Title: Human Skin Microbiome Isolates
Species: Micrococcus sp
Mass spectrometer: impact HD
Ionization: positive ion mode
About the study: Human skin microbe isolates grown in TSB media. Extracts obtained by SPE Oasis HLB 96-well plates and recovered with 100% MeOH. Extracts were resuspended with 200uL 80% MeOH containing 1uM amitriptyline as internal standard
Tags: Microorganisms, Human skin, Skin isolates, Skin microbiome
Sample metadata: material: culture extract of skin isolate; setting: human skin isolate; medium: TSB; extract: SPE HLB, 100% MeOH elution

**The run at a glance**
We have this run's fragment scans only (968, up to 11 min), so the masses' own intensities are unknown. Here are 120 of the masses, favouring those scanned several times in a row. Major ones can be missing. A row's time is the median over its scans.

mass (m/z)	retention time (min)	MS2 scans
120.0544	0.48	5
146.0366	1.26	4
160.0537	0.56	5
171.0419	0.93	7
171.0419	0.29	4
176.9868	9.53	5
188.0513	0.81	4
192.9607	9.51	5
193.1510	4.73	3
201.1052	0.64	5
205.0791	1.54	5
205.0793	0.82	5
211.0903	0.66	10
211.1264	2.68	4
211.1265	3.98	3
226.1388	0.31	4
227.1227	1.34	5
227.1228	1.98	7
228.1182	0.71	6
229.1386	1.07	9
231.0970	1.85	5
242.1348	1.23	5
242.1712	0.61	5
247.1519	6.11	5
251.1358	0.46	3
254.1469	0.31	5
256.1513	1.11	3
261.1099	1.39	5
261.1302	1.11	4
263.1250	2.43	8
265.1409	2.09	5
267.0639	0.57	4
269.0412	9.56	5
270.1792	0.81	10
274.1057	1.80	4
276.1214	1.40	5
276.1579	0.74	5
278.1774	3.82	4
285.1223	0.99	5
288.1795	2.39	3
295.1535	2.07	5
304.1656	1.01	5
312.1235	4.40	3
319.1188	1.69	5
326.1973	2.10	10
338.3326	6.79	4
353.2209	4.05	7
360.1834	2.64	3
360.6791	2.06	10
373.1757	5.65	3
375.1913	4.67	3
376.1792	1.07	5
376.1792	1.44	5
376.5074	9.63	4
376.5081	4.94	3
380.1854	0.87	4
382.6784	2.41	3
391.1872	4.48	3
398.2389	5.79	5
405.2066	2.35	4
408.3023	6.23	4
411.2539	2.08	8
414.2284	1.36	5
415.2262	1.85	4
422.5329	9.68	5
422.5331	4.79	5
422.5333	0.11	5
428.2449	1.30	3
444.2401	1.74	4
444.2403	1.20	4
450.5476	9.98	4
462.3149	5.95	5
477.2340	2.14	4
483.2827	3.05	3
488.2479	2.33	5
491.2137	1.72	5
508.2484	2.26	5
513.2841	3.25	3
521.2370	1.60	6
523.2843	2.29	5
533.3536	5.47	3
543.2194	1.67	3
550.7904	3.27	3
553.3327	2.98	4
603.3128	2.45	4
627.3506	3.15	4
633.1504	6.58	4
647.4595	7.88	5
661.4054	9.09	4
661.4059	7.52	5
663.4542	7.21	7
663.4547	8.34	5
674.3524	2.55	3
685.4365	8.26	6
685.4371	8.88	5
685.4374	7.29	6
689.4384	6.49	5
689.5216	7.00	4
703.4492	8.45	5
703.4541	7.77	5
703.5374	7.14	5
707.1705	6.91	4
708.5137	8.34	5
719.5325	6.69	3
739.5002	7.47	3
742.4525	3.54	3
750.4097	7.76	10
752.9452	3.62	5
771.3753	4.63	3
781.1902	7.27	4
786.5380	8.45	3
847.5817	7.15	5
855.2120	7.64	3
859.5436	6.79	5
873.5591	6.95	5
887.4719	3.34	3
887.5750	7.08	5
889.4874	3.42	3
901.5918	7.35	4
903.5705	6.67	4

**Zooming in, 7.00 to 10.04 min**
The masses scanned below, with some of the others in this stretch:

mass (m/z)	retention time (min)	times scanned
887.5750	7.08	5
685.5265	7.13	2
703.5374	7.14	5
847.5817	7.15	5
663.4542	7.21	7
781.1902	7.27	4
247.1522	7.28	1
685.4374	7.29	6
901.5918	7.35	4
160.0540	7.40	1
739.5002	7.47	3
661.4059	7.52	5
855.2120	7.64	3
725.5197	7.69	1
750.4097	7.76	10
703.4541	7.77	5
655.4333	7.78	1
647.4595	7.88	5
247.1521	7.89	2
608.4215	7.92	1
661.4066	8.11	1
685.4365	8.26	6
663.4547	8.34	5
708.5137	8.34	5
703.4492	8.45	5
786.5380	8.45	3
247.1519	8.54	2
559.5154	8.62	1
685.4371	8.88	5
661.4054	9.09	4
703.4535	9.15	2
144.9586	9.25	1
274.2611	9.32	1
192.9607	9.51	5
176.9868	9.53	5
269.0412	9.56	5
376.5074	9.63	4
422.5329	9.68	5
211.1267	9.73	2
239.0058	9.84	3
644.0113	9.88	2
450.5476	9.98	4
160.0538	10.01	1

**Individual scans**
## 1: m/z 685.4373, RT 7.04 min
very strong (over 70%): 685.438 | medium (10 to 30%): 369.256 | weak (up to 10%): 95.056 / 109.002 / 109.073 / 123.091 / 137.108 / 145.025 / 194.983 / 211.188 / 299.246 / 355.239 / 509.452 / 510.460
Composition C42H63NaO4P+; not identified further. Another ion of the same compound would help confirm this.

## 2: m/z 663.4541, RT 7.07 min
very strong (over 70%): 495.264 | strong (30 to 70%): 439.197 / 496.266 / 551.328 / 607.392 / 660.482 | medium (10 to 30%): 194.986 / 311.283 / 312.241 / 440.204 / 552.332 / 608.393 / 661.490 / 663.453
Composition C42H64O4P+; not identified further. A better scan would help confirm this.

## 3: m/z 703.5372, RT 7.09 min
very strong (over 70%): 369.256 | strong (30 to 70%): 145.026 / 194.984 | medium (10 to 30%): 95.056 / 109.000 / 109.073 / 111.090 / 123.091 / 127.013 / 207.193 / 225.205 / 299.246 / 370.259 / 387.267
Unknown.

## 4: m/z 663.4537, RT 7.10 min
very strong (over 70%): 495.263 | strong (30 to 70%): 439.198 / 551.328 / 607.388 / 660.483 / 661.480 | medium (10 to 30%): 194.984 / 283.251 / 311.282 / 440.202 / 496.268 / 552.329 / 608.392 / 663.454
Composition C42H64O4P+; not identified further. A better scan would help confirm this. Some main peaks are unassigned, so the spectrum may be mixed.

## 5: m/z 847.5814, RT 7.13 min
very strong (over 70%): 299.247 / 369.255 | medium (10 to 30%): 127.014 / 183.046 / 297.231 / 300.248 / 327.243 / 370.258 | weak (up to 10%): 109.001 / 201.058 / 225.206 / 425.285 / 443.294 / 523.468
No annotation.

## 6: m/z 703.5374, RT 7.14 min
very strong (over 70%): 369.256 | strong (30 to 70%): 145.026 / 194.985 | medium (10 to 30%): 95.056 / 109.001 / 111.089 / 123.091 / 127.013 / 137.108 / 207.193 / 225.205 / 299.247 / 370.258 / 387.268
Fragments with one fitting formula: 137.108 C8H13N2+.

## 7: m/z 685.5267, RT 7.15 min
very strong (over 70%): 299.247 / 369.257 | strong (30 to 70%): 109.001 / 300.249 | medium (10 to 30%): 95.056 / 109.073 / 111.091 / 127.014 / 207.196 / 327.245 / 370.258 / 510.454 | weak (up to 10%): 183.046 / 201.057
Fragments with one fitting formula: 111.091 C6H11N2+.

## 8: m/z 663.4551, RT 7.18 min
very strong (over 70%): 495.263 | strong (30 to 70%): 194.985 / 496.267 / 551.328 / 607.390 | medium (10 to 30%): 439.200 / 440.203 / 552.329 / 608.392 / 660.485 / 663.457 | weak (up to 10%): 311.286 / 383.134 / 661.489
Best structure, with high confidence: Tris(2,4-di-tert-butylphenyl)phosphate, CC(C)(C)c1ccc(OP(=O)(Oc2ccc(C(C)(C)C)cc2C(C)(C)C)Oc2ccc(C(C)(C)C)cc2C(C)(C)C)c(C(C)(C)C)c1 (C42H63O4P, [M+H]+).

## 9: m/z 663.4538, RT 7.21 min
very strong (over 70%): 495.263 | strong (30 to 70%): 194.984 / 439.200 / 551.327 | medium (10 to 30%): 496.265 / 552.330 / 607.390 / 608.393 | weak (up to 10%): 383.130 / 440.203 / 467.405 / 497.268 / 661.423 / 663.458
Composition C42H64O4P+; not identified further. A better scan would help confirm this.

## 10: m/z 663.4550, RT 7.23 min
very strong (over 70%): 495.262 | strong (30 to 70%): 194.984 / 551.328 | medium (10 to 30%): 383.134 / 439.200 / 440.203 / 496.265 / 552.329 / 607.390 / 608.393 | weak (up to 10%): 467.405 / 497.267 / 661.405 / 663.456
Composition C42H64O4P+; not identified further. A better scan would help confirm this.

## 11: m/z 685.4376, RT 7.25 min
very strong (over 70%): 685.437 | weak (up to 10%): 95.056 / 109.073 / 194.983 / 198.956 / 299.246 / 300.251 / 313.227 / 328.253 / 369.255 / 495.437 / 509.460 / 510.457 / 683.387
Elutes with scan 8, and together they fit one molecule, C42H63O4P, as [M+H]+ there and [M+Na]+ here. Going by this scan only: Ion formula probably C37H67O7P2+. A better scan would help confirm this.

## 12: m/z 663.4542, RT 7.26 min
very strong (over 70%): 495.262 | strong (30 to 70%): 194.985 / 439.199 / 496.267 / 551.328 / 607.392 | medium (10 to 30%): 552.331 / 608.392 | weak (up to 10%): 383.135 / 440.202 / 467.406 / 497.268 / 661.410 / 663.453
Composition C42H64O4P+; not identified further. A better scan would help confirm this.

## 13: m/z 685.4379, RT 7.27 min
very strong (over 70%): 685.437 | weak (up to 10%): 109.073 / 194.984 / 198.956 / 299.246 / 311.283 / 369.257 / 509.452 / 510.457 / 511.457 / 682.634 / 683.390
Appears at about the same time as scan 8, and the two masses fit one molecule, C42H63O4P, as [M+H]+ there and [M+Na]+ here. Without that clue: Ion formula probably C37H67O7P2+. A better scan would help confirm this. Estimated probability 0.85.
Assigned peaks: m/z 198.956 C3H5O6P2+; m/z 369.257 C28H33+; m/z 685.437 C37H67O7P2+ (precursor)

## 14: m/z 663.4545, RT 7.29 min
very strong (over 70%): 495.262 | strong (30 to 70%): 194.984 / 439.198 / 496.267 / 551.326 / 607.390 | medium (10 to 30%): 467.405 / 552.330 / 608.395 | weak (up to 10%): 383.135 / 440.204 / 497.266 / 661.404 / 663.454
Composition C42H64O4P+; not identified further. A better scan would help confirm this.

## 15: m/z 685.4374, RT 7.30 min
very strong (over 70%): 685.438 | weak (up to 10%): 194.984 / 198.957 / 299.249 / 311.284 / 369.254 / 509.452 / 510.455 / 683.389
Appears at about the same time as scan 8, and together they fit one molecule, C42H63O4P, as [M+H]+ there and [M+Na]+ here. Without that clue: Ion formula probably C37H67O7P2+. A better scan would help confirm this.

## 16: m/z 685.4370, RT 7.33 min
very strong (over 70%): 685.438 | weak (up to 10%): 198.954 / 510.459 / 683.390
Appears at about the same time as scan 8, and the two masses fit one molecule, C42H63O4P, as [M+H]+ there and [M+Na]+ here. The ion is then C42H63NaO4P+.

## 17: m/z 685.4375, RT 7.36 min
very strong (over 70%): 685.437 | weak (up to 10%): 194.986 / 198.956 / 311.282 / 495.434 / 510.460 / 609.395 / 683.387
Appears at about the same time as scan 8, and the two masses fit one molecule, C42H63O4P, as [M+H]+ there and [M+Na]+ here. So this ion is probably C42H63NaO4P+.

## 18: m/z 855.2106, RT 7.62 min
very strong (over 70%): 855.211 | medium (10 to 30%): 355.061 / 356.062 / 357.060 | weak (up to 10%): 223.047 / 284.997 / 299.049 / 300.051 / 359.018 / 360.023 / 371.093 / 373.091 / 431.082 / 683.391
Ion formula probably C42H40NaO18+. A better scan would help confirm this. Estimated probability 0.77.
Assigned peaks: m/z 357.060 C18H13O8+; m/z 373.091 C19H17O8+; m/z 855.211 C42H40NaO18+ (precursor)

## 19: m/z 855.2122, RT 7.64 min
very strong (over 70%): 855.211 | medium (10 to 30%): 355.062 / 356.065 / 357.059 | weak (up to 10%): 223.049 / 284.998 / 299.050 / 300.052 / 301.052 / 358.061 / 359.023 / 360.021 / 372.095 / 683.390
Ion formula probably C42H40NaO18+. A better scan would help confirm this.

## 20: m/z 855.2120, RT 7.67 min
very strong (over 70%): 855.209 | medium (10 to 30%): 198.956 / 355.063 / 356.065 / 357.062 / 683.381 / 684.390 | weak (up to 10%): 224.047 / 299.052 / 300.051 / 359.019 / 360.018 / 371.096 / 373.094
Ion formula probably C42H40NaO18+. A better scan would help confirm this. Estimated probability 0.78.
Assigned peaks: m/z 224.047 C14H8O3+•; m/z 299.052 C14H12NaO6+; m/z 355.063 C13H16NaO10+; m/z 356.065 C20H13NaO5+•; m/z 357.062 C18H13O8+; m/z 371.096 C14H20NaO10+; m/z 373.094 C10H22NaO13+; m/z 855.209 C42H40NaO18+ (precursor)

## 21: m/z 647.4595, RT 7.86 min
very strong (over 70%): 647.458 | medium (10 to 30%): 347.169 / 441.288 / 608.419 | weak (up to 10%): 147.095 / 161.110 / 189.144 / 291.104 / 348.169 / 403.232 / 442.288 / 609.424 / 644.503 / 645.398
Ion formula probably C42H64O3P+. The call may need more than this one scan.

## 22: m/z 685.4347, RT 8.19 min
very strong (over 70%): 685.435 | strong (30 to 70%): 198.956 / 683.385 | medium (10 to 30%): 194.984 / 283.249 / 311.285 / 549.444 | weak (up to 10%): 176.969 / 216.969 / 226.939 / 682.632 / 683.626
Ion formula probably C42H63NaO4P+. Another ion of the same compound would help confirm this.

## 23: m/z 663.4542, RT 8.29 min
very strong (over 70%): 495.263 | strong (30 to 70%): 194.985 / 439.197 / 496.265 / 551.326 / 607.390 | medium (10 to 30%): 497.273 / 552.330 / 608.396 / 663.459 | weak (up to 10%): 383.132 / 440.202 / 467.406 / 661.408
Composition C42H64O4P+; not identified further. A better scan would help confirm this.

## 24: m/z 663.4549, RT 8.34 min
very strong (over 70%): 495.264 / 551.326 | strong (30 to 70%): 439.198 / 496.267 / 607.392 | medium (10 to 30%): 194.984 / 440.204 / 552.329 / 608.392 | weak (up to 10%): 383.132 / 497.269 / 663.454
Composition C42H64O4P+; not identified further.

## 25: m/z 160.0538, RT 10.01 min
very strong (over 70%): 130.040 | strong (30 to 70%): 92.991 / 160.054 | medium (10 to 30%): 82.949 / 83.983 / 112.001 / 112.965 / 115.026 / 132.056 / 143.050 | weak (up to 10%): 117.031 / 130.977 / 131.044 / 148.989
No confident match or formula.

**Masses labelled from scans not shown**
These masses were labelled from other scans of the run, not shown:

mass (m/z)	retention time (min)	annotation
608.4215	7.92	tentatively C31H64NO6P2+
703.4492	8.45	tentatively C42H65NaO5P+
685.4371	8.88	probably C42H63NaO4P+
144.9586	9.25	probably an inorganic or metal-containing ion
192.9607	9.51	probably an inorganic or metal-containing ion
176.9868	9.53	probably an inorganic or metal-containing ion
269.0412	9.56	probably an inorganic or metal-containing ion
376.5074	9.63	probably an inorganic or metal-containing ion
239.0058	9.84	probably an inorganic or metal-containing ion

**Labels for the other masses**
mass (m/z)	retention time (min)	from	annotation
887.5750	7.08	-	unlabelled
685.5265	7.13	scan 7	unlabelled
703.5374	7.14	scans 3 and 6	unlabelled
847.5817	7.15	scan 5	unlabelled
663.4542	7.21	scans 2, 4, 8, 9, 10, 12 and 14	likely Tris(2,4-di-tert-butylphenyl)phosphate, C42H63O4P [M+H]+, usually a lab contaminant
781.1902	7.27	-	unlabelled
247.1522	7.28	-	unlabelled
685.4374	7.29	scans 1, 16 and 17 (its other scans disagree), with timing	probably [M+Na]+ of the molecule that gives 663.4542 (likely Tris(2,4-di-tert-butylphenyl)phosphate), usually a lab contaminant
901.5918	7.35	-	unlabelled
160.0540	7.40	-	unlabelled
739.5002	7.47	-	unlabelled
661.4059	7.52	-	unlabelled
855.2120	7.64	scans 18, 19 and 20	tentatively C42H40NaO18+
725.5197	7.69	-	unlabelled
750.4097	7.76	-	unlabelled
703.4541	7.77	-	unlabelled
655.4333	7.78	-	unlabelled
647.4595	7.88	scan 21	tentatively C42H64O3P+
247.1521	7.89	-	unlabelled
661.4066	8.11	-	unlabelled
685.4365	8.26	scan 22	tentatively C42H63NaO4P+
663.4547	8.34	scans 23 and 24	probably C42H64O4P+
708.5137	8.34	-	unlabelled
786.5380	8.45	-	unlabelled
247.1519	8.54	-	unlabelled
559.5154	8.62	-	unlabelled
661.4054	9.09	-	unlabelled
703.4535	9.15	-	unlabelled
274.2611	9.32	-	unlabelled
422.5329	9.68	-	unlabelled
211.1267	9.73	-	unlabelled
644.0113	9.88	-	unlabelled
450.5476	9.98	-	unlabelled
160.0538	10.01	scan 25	unlabelled

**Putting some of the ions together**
- At 7.21 min, 2 masses probably come from one molecule, likely Tris(2,4-di-tert-butylphenyl)phosphate (C42H63O4P), usually a lab contaminant: 663.4542 [M+H]+ and 685.4374 [M+Na]+.